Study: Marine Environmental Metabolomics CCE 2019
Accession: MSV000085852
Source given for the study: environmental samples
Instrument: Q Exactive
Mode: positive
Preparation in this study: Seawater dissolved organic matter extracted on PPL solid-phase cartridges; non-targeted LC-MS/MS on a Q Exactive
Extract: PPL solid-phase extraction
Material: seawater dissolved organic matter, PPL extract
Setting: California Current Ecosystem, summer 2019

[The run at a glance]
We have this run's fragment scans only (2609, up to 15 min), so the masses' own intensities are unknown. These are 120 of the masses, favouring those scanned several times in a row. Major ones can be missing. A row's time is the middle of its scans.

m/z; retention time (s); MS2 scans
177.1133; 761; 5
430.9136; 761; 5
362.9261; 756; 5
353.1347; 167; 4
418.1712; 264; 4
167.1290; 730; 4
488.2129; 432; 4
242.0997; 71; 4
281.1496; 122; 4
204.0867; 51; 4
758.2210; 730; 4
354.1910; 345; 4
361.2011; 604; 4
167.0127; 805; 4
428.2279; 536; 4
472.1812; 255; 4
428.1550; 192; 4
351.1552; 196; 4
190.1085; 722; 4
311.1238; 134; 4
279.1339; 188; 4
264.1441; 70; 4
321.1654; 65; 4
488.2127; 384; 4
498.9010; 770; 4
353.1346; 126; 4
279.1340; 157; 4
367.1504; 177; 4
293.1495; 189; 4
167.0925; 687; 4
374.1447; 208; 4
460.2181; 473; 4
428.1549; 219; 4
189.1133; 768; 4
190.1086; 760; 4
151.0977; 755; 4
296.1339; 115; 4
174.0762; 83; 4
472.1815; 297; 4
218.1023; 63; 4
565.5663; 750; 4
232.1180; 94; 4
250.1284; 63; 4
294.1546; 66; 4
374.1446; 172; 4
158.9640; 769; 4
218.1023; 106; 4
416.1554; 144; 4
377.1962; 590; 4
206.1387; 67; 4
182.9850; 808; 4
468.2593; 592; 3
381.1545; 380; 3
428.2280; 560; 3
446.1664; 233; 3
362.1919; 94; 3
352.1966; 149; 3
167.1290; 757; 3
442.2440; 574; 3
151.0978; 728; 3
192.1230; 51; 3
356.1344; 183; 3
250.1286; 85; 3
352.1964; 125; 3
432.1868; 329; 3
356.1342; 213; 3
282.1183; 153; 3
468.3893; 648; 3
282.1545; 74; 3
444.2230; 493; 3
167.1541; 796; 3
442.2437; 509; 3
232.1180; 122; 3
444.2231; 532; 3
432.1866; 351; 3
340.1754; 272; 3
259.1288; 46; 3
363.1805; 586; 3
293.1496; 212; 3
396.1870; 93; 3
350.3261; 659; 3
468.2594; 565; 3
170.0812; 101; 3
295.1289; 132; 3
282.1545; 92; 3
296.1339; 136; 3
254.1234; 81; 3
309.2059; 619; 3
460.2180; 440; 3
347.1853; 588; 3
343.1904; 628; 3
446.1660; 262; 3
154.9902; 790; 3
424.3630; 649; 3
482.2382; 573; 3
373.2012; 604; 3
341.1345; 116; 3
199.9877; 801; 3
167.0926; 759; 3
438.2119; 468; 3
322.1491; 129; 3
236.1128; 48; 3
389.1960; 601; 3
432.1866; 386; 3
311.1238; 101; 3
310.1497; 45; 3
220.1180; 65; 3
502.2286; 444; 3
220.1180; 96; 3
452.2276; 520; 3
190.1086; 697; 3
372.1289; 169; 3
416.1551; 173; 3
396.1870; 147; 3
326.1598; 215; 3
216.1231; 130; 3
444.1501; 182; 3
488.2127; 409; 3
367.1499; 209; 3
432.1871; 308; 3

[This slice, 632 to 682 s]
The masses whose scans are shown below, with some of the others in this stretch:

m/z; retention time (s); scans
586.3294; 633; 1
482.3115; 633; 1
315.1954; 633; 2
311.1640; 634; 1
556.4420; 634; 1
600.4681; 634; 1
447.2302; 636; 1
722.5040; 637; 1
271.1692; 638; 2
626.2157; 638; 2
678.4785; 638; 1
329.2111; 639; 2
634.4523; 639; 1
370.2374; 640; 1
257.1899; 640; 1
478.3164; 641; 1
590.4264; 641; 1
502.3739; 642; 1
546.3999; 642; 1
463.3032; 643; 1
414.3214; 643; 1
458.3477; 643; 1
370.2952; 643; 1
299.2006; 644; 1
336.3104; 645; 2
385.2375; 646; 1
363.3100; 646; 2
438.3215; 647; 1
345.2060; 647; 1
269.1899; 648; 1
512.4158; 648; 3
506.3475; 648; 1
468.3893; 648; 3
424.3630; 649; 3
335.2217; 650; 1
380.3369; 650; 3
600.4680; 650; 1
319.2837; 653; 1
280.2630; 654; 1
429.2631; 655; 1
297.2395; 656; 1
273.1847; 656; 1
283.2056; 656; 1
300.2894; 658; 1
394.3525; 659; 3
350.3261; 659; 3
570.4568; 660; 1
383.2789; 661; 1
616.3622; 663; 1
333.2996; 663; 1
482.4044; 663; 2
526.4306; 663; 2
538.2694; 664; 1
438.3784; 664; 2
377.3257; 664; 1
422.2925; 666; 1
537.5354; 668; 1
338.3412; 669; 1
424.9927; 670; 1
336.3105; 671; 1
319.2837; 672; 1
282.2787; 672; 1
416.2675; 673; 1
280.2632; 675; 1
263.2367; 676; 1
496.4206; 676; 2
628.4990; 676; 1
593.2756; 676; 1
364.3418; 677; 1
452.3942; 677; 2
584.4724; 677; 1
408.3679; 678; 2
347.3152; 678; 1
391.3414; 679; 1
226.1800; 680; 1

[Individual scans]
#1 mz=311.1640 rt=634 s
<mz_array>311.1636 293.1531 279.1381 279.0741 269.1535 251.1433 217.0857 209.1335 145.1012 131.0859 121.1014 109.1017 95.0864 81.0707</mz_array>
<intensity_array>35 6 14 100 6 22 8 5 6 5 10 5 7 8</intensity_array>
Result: Ion formula probably C20H23O3+.

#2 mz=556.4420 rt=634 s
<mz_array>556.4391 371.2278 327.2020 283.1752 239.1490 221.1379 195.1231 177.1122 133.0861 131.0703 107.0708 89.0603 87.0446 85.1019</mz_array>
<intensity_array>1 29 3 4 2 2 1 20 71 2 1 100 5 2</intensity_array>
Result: Likely Octaethylene glycol monododecyl ether, CCCCCCCCCCCCOCCOCCOCCOCCOCCOCCOCCOCCO or a close isomer (C28H58O9, [M+NH4]+).
Peaks: 556.4391 precursor; 371.2278 C16H35O9+; 177.1122 C8H17O4+; 133.0861 C6H13O3+; 89.0603 C4H9O2+; 87.0446 C4H7O2+

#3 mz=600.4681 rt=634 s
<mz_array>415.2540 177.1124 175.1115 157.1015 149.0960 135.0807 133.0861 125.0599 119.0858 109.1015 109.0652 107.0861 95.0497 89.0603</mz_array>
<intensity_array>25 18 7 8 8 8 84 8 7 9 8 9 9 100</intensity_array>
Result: Likely Polidocanol, CCCCCCCCCCCCOCCOCCOCCOCCOCCOCCOCCOCCOCCO or a close isomer (C30H62O10, [M+NH4]+).
Peaks: 415.2540 C18H39O10+; 177.1124 C8H17O4+; 175.1115 C12H15O+; 157.1015 C12H13+; 149.0960 C10H13O+; 135.0807 C9H11O+; 133.0861 C6H13O3+; 125.0599 C7H9O2+; 119.0858 C9H11+; 109.1015 C8H13+; 109.0652 C7H9O+; 107.0861 C8H11+; 95.0497 C6H7O+; 89.0603 C4H9O2+

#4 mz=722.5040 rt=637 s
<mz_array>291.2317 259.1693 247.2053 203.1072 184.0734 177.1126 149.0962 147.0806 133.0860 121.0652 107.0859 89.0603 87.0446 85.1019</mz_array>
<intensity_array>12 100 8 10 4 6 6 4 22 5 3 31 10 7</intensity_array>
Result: Tentatively CCCCCCCCCc1ccc(OCCOCCOCCOCCOCCOCCOCCOCCOCCOCCOCCO)cc1 or a related isomer (C37H68O12, [M+NH4]+). A better scan would help confirm this.
Ranked candidates for C37H68O12 [M+NH4]+: CCCCCCCCCc1ccc(OCCOCCOCCOCCOCCOCCOCCOCCOCCOCCOCCO)cc1 0.30; CCCCCCC(C)(C)c1ccc(OCCOCCOCCOCCOCCOCCOCCOCCOCCOCCOCCO)cc1 0.09; CCC(C)CCC(CC)c1ccc(OCCOCCOCCOCCOCCOCCOCCOCCOCCOCCOCCO)cc1 0.05; not listed 0.56
Peaks: 291.2317 C19H31O2+; 259.1693 C17H23O2+; 247.2053 C17H27O+; 203.1072 C13H15O2+; 177.1126 C8H17O4+; 149.0962 C10H13O+; 147.0806 C10H11O+; 133.0860 C6H13O3+; 121.0652 C8H9O+; 89.0603 C4H9O2+; 87.0446 C4H7O2+; 85.1019 C6H13+

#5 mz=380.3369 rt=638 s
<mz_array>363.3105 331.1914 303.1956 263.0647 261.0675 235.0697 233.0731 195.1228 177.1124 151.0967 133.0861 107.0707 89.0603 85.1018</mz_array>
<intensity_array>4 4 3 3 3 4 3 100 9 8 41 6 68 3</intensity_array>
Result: Tentatively 3,6,9,12-Tetraoxatetracosan-1-ol, CCCCCCCCCCCCOCCOCCOCCOCCO or a related isomer (C20H42O5, [M+NH4]+).
Peaks: 195.1228 C8H19O5+; 151.0967 C6H15O4+; 107.0707 C4H11O3+

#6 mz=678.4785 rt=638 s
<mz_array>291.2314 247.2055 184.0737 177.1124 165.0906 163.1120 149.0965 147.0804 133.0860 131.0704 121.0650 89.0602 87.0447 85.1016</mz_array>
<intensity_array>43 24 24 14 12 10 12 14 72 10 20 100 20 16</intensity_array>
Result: Tentatively CCCCCCCCCc1ccc(OCCOCCOCCOCCOCCOCCOCCOCCOCCOCCO)cc1 or a related isomer (C35H64O11, [M+NH4]+).
Ranked candidates for C35H64O11 [M+NH4]+: CCCCCCCCCc1ccc(OCCOCCOCCOCCOCCOCCOCCOCCOCCOCCO)cc1 0.17; CCCCCCC(C)(C)c1ccc(OCCOCCOCCOCCOCCOCCOCCOCCOCCOCCO)cc1 0.14; CC(C)CC(C)CC(C)c1ccc(OCCOCCOCCOCCOCCOCCOCCOCCOCCOCCO)cc1 0.06; not listed 0.63
Peaks: 247.2055 C17H27O+; 177.1124 C8H17O4+; 165.0906 C10H13O2+; 163.1120 C11H15O+; 149.0965 C10H13O+; 147.0804 C10H11O+; 133.0860 C6H13O3+; 131.0704 C6H11O3+; 121.0650 C8H9O+; 89.0602 C4H9O2+; 87.0447 C4H7O2+; 85.1016 C6H13+

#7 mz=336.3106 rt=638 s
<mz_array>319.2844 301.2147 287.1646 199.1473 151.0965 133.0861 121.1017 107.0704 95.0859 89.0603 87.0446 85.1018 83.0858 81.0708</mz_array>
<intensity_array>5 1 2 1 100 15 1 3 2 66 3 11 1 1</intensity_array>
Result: Likely Triethylene Glycol Monododecyl Ether, CCCCCCCCCCCCOCCOCCOCCO or a close isomer (C18H38O4, [M+NH4]+). Class: Organooxygen compounds.
Peaks: 319.2844 C18H39O4+ (loss of NH3); 151.0965 C6H15O4+; 85.1018 C6H13+

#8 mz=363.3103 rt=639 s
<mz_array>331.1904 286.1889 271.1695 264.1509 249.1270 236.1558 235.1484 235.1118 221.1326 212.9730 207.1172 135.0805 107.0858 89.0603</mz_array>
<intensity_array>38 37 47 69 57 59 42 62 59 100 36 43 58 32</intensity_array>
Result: Elutes with scan 5, and together they fit one molecule, C20H42O5, as [M+NH4]+ there and [M+H]+ here. So this ion is probably C20H43O5+.

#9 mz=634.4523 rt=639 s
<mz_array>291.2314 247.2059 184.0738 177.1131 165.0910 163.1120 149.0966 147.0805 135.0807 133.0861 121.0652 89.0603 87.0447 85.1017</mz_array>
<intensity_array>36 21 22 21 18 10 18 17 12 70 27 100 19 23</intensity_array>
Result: [M+NH4]+ of C33H60O10; best candidate, uncertain: Nonoxynol-9, CCCCCCCCCc1ccc(OCCOCCOCCOCCOCCOCCOCCOCCOCCO)cc1.
Ranked candidates for C33H60O10 [M+NH4]+: Nonoxynol-9, CCCCCCCCCc1ccc(OCCOCCOCCOCCOCCOCCOCCOCCOCCO)cc1 0.51; CCCCCCC(C)(C)c1ccc(OCCOCCOCCOCCOCCOCCOCCOCCOCCO)cc1 0.08; CCC(C)CC(C)(CC)c1ccc(OCCOCCOCCOCCOCCOCCOCCOCCOCCO)cc1 0.06; CCC(C)CCC(CC)c1ccc(OCCOCCOCCOCCOCCOCCOCCOCCOCCO)cc1 0.06; not listed 0.29
Peaks: 247.2059 C17H27O+; 177.1131 C8H17O4+; 165.0910 C10H13O2+; 163.1120 C11H15O+; 149.0966 C10H13O+; 147.0805 C10H11O+; 135.0807 C9H11O+; 133.0861 C6H13O3+; 121.0652 C8H9O+; 89.0603 C4H9O2+; 87.0447 C4H7O2+; 85.1017 C6H13+

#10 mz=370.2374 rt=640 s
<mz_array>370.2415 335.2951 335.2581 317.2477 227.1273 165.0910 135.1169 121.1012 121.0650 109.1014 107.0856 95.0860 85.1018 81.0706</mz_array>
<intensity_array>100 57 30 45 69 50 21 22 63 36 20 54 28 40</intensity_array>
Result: Fragments with one fitting formula: 135.1169 C10H15+, 121.1012 C9H13+, 121.0650 C8H9O+, 109.1014 C8H13+, 107.0856 C8H11+, 95.0860 C7H11+, 85.1018 C6H13+, 81.0706 C6H9+. Formula: undetermined. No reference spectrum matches.

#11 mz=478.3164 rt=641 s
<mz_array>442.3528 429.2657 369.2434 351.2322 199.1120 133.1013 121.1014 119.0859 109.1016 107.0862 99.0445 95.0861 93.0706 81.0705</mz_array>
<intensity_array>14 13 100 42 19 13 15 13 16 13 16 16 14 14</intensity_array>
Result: Ion C27H44NO6+, likely [M+NH4]+ of C27H40O6; structure open.
Peaks: 429.2657 C26H37O5+; 369.2434 C24H33O3+; 351.2322 C24H31O2+; 199.1120 C14H15O+; 133.1013 C10H13+; 121.1014 C9H13+; 119.0859 C9H11+; 109.1016 C8H13+; 107.0862 C8H11+; 99.0445 C5H7O2+; 95.0861 C7H11+; 93.0706 C7H9+; 81.0705 C6H9+

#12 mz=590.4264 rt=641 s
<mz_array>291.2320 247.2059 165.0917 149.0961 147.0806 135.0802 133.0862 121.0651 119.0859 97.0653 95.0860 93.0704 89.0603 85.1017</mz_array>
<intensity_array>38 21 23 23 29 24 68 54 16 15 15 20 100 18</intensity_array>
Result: Tentatively CCCCCCCCCc1ccc(OCCOCCOCCOCCOCCOCCOCCOCCO)cc1 or a related isomer (C31H56O9, [M+NH4]+).
Ranked candidates for C31H56O9 [M+NH4]+: CCCCCCCCCc1ccc(OCCOCCOCCOCCOCCOCCOCCOCCO)cc1 0.30; CCCCCCC(C)(C)c1ccc(OCCOCCOCCOCCOCCOCCOCCOCCO)cc1 0.20; not listed 0.50
Peaks: 291.2320 C19H31O2+; 247.2059 C17H27O+; 165.0917 C10H13O2+; 149.0961 C10H13O+; 147.0806 C10H11O+; 135.0802 C9H11O+; 121.0651 C8H9O+; 119.0859 C9H11+; 97.0653 C6H9O+; 95.0860 C7H11+; 93.0704 C7H9+; 85.1017 C6H13+

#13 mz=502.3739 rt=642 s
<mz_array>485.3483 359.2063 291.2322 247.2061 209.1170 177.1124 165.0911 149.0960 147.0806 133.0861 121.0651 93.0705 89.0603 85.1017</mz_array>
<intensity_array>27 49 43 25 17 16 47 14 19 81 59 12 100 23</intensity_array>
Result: Ion C27H52NO7+, likely [M+NH4]+ of C27H48O7; structure open.
Ranked candidates for C27H48O7 [M+NH4]+: CCCCCCC(C)(C)c1ccc(OCCOCCOCCOCCOCCOCCO)cc1 0.21; CCCCCCCCCc1ccc(OCCOCCOCCOCCOCCOCCO)cc1 0.14; not listed 0.65
Peaks: 485.3483 C27H49O7+ (loss of NH3); 359.2063 C18H31O7+; 247.2061 C17H27O+; 209.1170 C12H17O3+; 165.0911 C10H13O2+; 149.0960 C10H13O+; 147.0806 C10H11O+; 121.0651 C8H9O+; 93.0705 C7H9+; 85.1017 C6H13+

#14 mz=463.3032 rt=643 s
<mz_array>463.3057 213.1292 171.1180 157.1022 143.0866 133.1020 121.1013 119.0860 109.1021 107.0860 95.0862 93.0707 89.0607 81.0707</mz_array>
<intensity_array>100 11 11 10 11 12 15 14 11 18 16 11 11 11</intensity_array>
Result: Ion C25H44NaO6+, likely [M+Na]+ of C25H44O6; structure open. This ion alone may not settle the call.
Peaks: 463.3057 precursor; 171.1180 C13H15+; 157.1022 C12H13+; 143.0866 C11H11+; 133.1020 C10H13+; 121.1013 C9H13+; 119.0860 C9H11+; 109.1021 C8H13+; 107.0860 C8H11+; 95.0862 C7H11+; 93.0707 C7H9+; 81.0707 C6H9+

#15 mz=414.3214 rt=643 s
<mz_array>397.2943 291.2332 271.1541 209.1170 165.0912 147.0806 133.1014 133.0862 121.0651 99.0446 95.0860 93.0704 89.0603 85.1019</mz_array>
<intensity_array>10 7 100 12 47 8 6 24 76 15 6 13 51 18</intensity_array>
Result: Ion C23H44NO5+, likely [M+NH4]+ of C23H40O5; structure open.
Peaks: 397.2943 C23H41O5+ (loss of NH3); 271.1541 C14H23O5+; 209.1170 C12H17O3+; 165.0912 C10H13O2+; 147.0806 C10H11O+; 133.1014 C10H13+; 121.0651 C8H9O+; 99.0446 C5H7O2+; 95.0860 C7H11+; 93.0704 C7H9+; 85.1019 C6H13+

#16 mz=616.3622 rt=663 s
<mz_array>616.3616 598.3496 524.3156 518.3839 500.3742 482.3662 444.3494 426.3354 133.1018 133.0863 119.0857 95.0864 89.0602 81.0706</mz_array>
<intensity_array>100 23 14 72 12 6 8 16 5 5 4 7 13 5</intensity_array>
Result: Formula candidates: C31H55NO9P+, score 0.65. The first would be C31H54NO9P as [M+H]+. Under C31H55NO9P+: assigned product ions: 598.3496 C31H53NO8P+, 524.3156 C28H47NO6P+, 518.3839 C31H52NO5+, 444.3494 C28H46NO3+, 426.3354 C21H49NO5P+, 133.1018 C10H13+, 119.0857 C9H11+, 95.0864 C7H11+, 81.0706 C6H9+. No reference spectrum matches.

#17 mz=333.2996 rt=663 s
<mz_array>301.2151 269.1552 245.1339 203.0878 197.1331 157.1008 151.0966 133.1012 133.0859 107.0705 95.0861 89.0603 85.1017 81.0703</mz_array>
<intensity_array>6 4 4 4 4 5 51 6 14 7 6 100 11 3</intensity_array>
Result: Tentatively 2-[2-(2-tridecoxyethoxy)ethoxy]ethanol, CCCCCCCCCCCCCOCCOCCOCCO or a related isomer (C19H40O4, [M+H]+).
Ranked candidates for C19H40O4 [M+H]+: 2-[2-(2-tridecoxyethoxy)ethoxy]ethanol, CCCCCCCCCCCCCOCCOCCOCCO 0.18; not listed 0.82
Peaks: 151.0966 C6H15O4+; 133.1012 C10H13+; 107.0705 C4H11O3+; 95.0861 C7H11+; 85.1017 C6H13+

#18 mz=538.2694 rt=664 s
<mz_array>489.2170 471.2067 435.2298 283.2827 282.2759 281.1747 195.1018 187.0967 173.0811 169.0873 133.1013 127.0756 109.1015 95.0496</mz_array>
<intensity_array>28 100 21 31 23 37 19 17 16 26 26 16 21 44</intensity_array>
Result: Ion formula probably C25H40N5O6S+. This spectrum alone may not be enough to confirm it.
Peaks: 489.2170 C24H33N4O5S+; 471.2067 C24H31N4O4S+; 435.2298 C18H35N4O6S+; 281.1747 C16H25O4+; 195.1018 C11H15O3+; 187.0967 C9H15O4+; 173.0811 C8H13O4+; 169.0873 C9H13O3+; 133.1013 C10H13+; 127.0756 C7H11O2+; 109.1015 C8H13+; 95.0496 C6H7O+

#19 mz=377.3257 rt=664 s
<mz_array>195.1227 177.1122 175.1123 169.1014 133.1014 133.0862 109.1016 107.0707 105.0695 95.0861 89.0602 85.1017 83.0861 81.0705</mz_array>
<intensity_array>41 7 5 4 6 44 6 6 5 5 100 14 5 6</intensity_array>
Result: Tentatively 2-[2-[2-(2-tridecoxyethoxy)ethoxy]ethoxy]ethanol, CCCCCCCCCCCCCOCCOCCOCCOCCO or a related isomer (C21H44O5, [M+H]+).
Peaks: 195.1227 C8H19O5+; 133.1014 C10H13+; 109.1016 C8H13+; 107.0707 C4H11O3+; 105.0695 C8H9+; 95.0861 C7H11+; 85.1017 C6H13+; 83.0861 C6H11+; 81.0705 C6H9+

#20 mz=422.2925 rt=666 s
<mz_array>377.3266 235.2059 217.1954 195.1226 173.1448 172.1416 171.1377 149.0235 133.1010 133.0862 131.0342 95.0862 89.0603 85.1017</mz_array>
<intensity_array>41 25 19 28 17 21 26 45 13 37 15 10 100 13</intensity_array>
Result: Ion formula probably C21H44NO5S+. A better scan would help confirm this.
Peaks: 217.1954 C16H25+; 195.1226 C8H19O5+; 171.1377 C10H19O2+; 133.1010 C10H13+; 131.0342 C5H7O4+; 95.0862 C7H11+; 85.1017 C6H13+

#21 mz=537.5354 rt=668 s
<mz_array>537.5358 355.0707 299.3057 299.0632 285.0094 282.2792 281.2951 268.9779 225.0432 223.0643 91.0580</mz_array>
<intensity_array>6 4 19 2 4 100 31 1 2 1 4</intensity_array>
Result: Likely N-[2-(hexadecanoylamino)ethyl]hexadecanamide, CCCCCCCCCCCCCCCC(=O)NCCNC(=O)CCCCCCCCCCCCCCC or a close isomer (C34H68N2O2, [M+H]+).
Peaks: 537.5358 precursor; 299.3057 C18H39N2O+; 282.2792 C18H36NO+; 281.2951 C18H37N2+

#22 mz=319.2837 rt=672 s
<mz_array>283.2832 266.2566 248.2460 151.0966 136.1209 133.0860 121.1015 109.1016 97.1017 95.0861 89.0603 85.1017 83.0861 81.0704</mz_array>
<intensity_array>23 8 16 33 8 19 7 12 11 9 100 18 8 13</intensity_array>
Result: Likely Triethylene Glycol Monododecyl Ether, CCCCCCCCCCCCOCCOCCOCCO or a close isomer (C18H38O4, [M+H]+).
Peaks: 151.0966 C6H15O4+; 121.1015 C9H13+; 109.1016 C8H13+; 97.1017 C7H13+; 95.0861 C7H11+; 85.1017 C6H13+; 83.0861 C6H11+; 81.0704 C6H9+

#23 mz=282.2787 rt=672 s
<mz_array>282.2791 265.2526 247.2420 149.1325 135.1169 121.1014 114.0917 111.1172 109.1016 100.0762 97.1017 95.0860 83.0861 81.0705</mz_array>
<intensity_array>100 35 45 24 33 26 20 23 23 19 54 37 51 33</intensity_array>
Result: Tentatively the lipid FA 18:1 amide (C18H35NO, [M+H]+).
Peaks: 282.2791 precursor; 265.2526 C18H33O+ (loss of NH3); 247.2420 C18H31+ (loss of H2O + NH3); 149.1325 C11H17+; 135.1169 C10H15+; 121.1014 C9H13+; 114.0917 C6H12NO+; 111.1172 C8H15+; 109.1016 C8H13+; 100.0762 C5H10NO+; 97.1017 C7H13+; 95.0860 C7H11+; 83.0861 C6H11+; 81.0705 C6H9+

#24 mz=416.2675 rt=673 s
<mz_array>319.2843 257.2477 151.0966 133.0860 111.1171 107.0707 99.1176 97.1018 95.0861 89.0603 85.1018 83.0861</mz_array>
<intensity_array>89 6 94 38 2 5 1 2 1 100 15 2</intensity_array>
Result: Likely 2-[2-(2-dodecoxyethoxy)ethoxy]ethyl hydrogen sulfate, CCCCCCCCCCCCOCCOCCOCCOS(=O)(=O)O or a close isomer (C18H38O7S, [M+NH4]+).
Peaks: 319.2843 C18H39O4+ (loss of H3NO3S); 257.2477 C16H33O2+; 151.0966 C6H15O4+; 133.0860 C6H13O3+; 107.0707 C4H11O3+; 89.0603 C4H9O2+; 85.1018 C6H13+

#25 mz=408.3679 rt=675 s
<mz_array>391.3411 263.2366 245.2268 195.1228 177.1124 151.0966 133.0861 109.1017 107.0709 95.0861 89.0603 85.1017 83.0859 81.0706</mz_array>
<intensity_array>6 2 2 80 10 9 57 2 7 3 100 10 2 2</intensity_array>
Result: Tentatively 2-[2-[2-(2-tetradecoxyethoxy)ethoxy]ethoxy]ethanol, CCCCCCCCCCCCCCOCCOCCOCCOCCO or a related isomer (C22H46O5, [M+NH4]+).
Peaks: 195.1228 C8H19O5+; 151.0966 C6H15O4+; 107.0709 C4H11O3+; 85.1017 C6H13+

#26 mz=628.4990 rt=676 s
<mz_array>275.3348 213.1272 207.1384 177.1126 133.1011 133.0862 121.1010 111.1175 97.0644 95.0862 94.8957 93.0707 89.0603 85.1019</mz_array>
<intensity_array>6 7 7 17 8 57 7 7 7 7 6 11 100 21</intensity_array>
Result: Tentatively CCCCCCCCCCCCCCOCCOCCOCCOCCOCCOCCOCCOCCOCCO or a related isomer (C32H66O10, [M+NH4]+).
Peaks: 213.1272 C15H17O+; 207.1384 C13H19O2+; 177.1126 C8H17O4+; 133.1011 C10H13+; 133.0862 C6H13O3+; 121.1010 C9H13+; 111.1175 C8H15+; 97.0644 C6H9O+; 95.0862 C7H11+; 93.0707 C7H9+; 89.0603 C4H9O2+; 85.1019 C6H13+

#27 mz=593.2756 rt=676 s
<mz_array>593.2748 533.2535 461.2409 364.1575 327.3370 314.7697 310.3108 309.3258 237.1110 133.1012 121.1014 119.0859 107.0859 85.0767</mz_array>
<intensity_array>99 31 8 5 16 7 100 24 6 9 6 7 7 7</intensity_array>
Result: Ion formula probably C35H37N4O5+. A better scan would help confirm this. Much of the strong signal is not assigned to this ion.

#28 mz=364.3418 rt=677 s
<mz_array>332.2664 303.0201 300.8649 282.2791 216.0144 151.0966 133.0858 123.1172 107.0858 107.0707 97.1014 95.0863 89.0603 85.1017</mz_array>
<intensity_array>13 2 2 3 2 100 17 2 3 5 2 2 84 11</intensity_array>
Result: Tentatively 2-[2-(2-tetradecoxyethoxy)ethoxy]ethanol, CCCCCCCCCCCCCCOCCOCCOCCO or a related isomer (C20H42O4, [M+NH4]+).
Peaks: 151.0966 C6H15O4+; 107.0707 C4H11O3+; 85.1017 C6H13+

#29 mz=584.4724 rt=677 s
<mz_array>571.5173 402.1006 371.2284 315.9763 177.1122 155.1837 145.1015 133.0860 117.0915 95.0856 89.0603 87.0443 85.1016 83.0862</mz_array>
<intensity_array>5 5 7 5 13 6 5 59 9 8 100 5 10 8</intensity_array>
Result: Tentatively CCCCCCCCCCCCCCOCCOCCOCCOCCOCCOCCOCCOCCO or a related isomer (C30H62O9, [M+NH4]+).
Peaks: 371.2284 C16H35O9+; 177.1122 C8H17O4+; 145.1015 C11H13+; 133.0860 C6H13O3+; 117.0915 C6H13O2+; 95.0856 C7H11+; 89.0603 C4H9O2+; 87.0443 C4H7O2+; 85.1016 C6H13+; 83.0862 C6H11+

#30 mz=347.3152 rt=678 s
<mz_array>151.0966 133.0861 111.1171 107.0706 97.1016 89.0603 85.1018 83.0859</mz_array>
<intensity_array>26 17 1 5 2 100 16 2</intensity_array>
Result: Appears at about the same time as scan 28, and together they fit one molecule, C20H42O4, as [M+NH4]+ there and [M+H]+ here. Likely 2-[2-(2-tetradecoxyethoxy)ethoxy]ethanol, CCCCCCCCCCCCCCOCCOCCOCCO or a close isomer (C20H42O4, [M+H]+).
Peaks: 151.0966 C6H15O4+; 107.0706 C4H11O3+; 85.1018 C6H13+

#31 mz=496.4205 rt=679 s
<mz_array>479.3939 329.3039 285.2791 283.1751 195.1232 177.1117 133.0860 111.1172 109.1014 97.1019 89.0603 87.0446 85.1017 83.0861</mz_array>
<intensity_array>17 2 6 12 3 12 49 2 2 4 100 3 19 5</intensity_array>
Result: Tentatively 3,6,9,12,15,18-Hexaoxadotriacontan-1-ol, CCCCCCCCCCCCCCOCCOCCOCCOCCOCCOCCO or a related isomer (C26H54O7, [M+NH4]+).
Peaks: 479.3939 C26H55O7+ (loss of NH3); 283.1751 C12H27O7+; 85.1017 C6H13+; 83.0861 C6H11+

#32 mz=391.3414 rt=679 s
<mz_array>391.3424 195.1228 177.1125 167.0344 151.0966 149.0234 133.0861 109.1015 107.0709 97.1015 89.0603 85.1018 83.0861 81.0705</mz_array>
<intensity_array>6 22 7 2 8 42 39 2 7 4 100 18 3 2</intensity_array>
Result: Appears at about the same time as scan 25, and together they fit one molecule, C22H46O5, as [M+NH4]+ there and [M+H]+ here. Likely 2-[2-[2-(2-tetradecoxyethoxy)ethoxy]ethoxy]ethanol, CCCCCCCCCCCCCCOCCOCCOCCOCCO or a close isomer (C22H46O5, [M+H]+).
Peaks: 391.3424 precursor; 195.1228 C8H19O5+; 151.0966 C6H15O4+; 107.0709 C4H11O3+; 85.1018 C6H13+

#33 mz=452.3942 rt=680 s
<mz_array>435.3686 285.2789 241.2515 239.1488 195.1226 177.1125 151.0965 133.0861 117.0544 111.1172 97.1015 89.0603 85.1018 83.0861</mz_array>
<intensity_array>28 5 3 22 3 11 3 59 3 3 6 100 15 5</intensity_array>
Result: Tentatively CCCCCCCCCCCCCCOCCOCCOCCOCCOCCO or a related isomer (C24H50O6, [M+NH4]+).
Peaks: 435.3686 C24H51O6+ (loss of NH3); 239.1488 C10H23O6+; 97.1015 C7H13+; 85.1018 C6H13+; 83.0861 C6H11+

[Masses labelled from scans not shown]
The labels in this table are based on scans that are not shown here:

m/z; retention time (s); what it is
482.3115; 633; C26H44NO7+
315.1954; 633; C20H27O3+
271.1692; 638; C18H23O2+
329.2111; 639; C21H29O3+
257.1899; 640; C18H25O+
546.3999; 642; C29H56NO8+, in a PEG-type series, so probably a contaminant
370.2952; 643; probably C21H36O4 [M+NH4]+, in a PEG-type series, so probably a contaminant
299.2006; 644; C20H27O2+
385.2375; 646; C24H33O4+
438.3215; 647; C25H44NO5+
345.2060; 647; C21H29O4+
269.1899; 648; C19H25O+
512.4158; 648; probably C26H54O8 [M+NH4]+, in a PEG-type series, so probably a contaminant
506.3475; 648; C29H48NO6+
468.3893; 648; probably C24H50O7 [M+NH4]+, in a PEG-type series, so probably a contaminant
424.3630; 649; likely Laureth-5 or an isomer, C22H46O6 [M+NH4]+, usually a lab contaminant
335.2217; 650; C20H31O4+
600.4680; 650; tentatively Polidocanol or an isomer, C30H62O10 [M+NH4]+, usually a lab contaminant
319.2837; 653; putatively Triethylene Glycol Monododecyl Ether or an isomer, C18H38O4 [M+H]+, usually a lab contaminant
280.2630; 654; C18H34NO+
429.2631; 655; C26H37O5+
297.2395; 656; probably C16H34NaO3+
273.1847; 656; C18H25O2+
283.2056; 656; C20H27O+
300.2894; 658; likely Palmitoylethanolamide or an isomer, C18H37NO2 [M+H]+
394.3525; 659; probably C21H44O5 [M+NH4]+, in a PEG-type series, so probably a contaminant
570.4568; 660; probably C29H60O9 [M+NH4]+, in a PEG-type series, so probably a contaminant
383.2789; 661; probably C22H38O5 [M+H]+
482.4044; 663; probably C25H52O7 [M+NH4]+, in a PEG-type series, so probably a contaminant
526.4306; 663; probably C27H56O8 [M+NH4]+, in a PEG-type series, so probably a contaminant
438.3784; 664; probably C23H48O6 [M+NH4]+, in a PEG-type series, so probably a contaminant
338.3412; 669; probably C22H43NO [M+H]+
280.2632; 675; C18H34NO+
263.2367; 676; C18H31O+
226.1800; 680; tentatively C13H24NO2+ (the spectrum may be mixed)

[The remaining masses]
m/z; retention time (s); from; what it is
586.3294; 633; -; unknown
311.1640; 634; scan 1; tentatively C20H23O3+
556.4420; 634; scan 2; likely Octaethylene glycol monododecyl ether or an isomer, C28H58O9 [M+NH4]+, usually a lab contaminant
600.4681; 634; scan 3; likely Polidocanol or an isomer, C30H62O10 [M+NH4]+, usually a lab contaminant
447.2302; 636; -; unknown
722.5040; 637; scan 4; tentatively CCCCCCCCCc1ccc(OCCOCCOCCOCCOCCOCCOCCOCCOCCOCCOCCO)cc1 or an isomer, C37H68O12 [M+NH4]+, usually a lab contaminant
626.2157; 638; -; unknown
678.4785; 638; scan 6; tentatively CCCCCCCCCc1ccc(OCCOCCOCCOCCOCCOCCOCCOCCOCCOCCO)cc1 or an isomer, C35H64O11 [M+NH4]+, usually a lab contaminant
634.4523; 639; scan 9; tentatively Nonoxynol-9, C33H60O10 [M+NH4]+, usually a lab contaminant
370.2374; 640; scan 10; unknown
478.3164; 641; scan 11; probably C27H40O6 [M+NH4]+
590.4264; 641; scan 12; tentatively CCCCCCCCCc1ccc(OCCOCCOCCOCCOCCOCCOCCOCCO)cc1 or an isomer, C31H56O9 [M+NH4]+, usually a lab contaminant
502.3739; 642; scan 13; probably C27H48O7 [M+NH4]+, in a PEG-type series, so probably a contaminant
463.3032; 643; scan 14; probably C25H44O6 [M+Na]+
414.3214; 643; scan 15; probably C23H40O5 [M+NH4]+, in a PEG-type series, so probably a contaminant
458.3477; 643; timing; probably [M+NH4]+ of the molecule that gives 463.3032 (C25H44O6)
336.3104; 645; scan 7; likely Triethylene Glycol Monododecyl Ether or an isomer, C18H38O4 [M+NH4]+, usually a lab contaminant
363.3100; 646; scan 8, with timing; probably [M+H]+ of the molecule that gives 380.3369 (tentatively 3,6,9,12-Tetraoxatetracosan-1-ol or an isomer), usually a lab contaminant
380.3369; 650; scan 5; tentatively 3,6,9,12-Tetraoxatetracosan-1-ol or an isomer, C20H42O5 [M+NH4]+, usually a lab contaminant
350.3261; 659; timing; probably [M+NH4]+ of the molecule that gives 333.2996 (tentatively 2-[2-(2-tridecoxyethoxy)ethoxy]ethanol or an isomer), usually a lab contaminant
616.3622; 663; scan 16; unknown
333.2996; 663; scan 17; tentatively 2-[2-(2-tridecoxyethoxy)ethoxy]ethanol or an isomer, C19H40O4 [M+H]+, usually a lab contaminant
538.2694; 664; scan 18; tentatively C25H40N5O6S+
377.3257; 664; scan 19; tentatively 2-[2-[2-(2-tridecoxyethoxy)ethoxy]ethoxy]ethanol or an isomer, C21H44O5 [M+H]+, usually a lab contaminant
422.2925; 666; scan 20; tentatively C21H44NO5S+
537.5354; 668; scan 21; likely N-[2-(hexadecanoylamino)ethyl]hexadecanamide or an isomer, C34H68N2O2 [M+H]+, usually a lab contaminant
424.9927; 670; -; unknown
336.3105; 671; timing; probably [M+NH4]+ of the molecule that gives 319.2837 (likely Triethylene Glycol Monododecyl Ether or an isomer), usually a lab contaminant
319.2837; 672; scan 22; likely Triethylene Glycol Monododecyl Ether or an isomer, C18H38O4 [M+H]+, usually a lab contaminant
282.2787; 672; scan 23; tentatively FA 18:1 amide, C18H35NO [M+H]+, usually a lab contaminant
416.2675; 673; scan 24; likely 2-[2-(2-dodecoxyethoxy)ethoxy]ethyl hydrogen sulfate or an isomer, C18H38O7S [M+NH4]+, usually a lab contaminant
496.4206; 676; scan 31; tentatively 3,6,9,12,15,18-Hexaoxadotriacontan-1-ol or an isomer, C26H54O7 [M+NH4]+, usually a lab contaminant
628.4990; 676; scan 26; tentatively CCCCCCCCCCCCCCOCCOCCOCCOCCOCCOCCOCCOCCOCCO or an isomer, C32H66O10 [M+NH4]+, usually a lab contaminant
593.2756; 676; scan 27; tentatively C35H37N4O5+ (the spectrum may be mixed)
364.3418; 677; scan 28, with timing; probably [M+NH4]+ of the molecule that gives 347.3152 (likely 2-[2-(2-tetradecoxyethoxy)ethoxy]ethanol or an isomer), usually a lab contaminant
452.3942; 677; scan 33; tentatively CCCCCCCCCCCCCCOCCOCCOCCOCCOCCO or an isomer, C24H50O6 [M+NH4]+, usually a lab contaminant
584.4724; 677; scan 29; tentatively CCCCCCCCCCCCCCOCCOCCOCCOCCOCCOCCOCCOCCO or an isomer, C30H62O9 [M+NH4]+, usually a lab contaminant
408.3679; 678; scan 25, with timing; probably [M+NH4]+ of the molecule that gives 391.3414 (C22H46O5), usually a lab contaminant
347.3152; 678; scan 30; likely 2-[2-(2-tetradecoxyethoxy)ethoxy]ethanol or an isomer, C20H42O4 [M+H]+, usually a lab contaminant
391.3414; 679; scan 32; likely 2-[2-[2-(2-tetradecoxyethoxy)ethoxy]ethoxy]ethanol or an isomer, C22H46O5 [M+H]+, usually a lab contaminant

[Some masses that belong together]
- At 643 s, 2 masses probably come from one molecule, C25H44O6: 463.3032 [M+Na]+ and 458.3477 [M+NH4]+.
- At 650 s, 2 masses probably come from one molecule, tentatively 3,6,9,12-Tetraoxatetracosan-1-ol or an isomer (C20H42O5), usually a lab contaminant: 380.3369 [M+NH4]+ and 363.3100 [M+H]+.
- At 663 s, 2 masses probably come from one molecule, tentatively 2-[2-(2-tridecoxyethoxy)ethoxy]ethanol or an isomer (C19H40O4), usually a lab contaminant: 333.2996 [M+H]+ and 350.3261 [M+NH4]+.
- At 672 s, 2 masses probably come from one molecule, likely Triethylene Glycol Monododecyl Ether or an isomer (C18H38O4), usually a lab contaminant: 319.2837 [M+H]+ and 336.3105 [M+NH4]+.
- At 678 s, 2 masses probably come from one molecule, likely 2-[2-(2-tetradecoxyethoxy)ethoxy]ethanol or an isomer (C20H42O4), usually a lab contaminant: 347.3152 [M+H]+ and 364.3418 [M+NH4]+.
- At 679 s, 2 masses probably come from one molecule, likely 2-[2-[2-(2-tetradecoxyethoxy)ethoxy]ethoxy]ethanol or an isomer (C22H46O5), usually a lab contaminant: 391.3414 [M+H]+ and 408.3679 [M+NH4]+.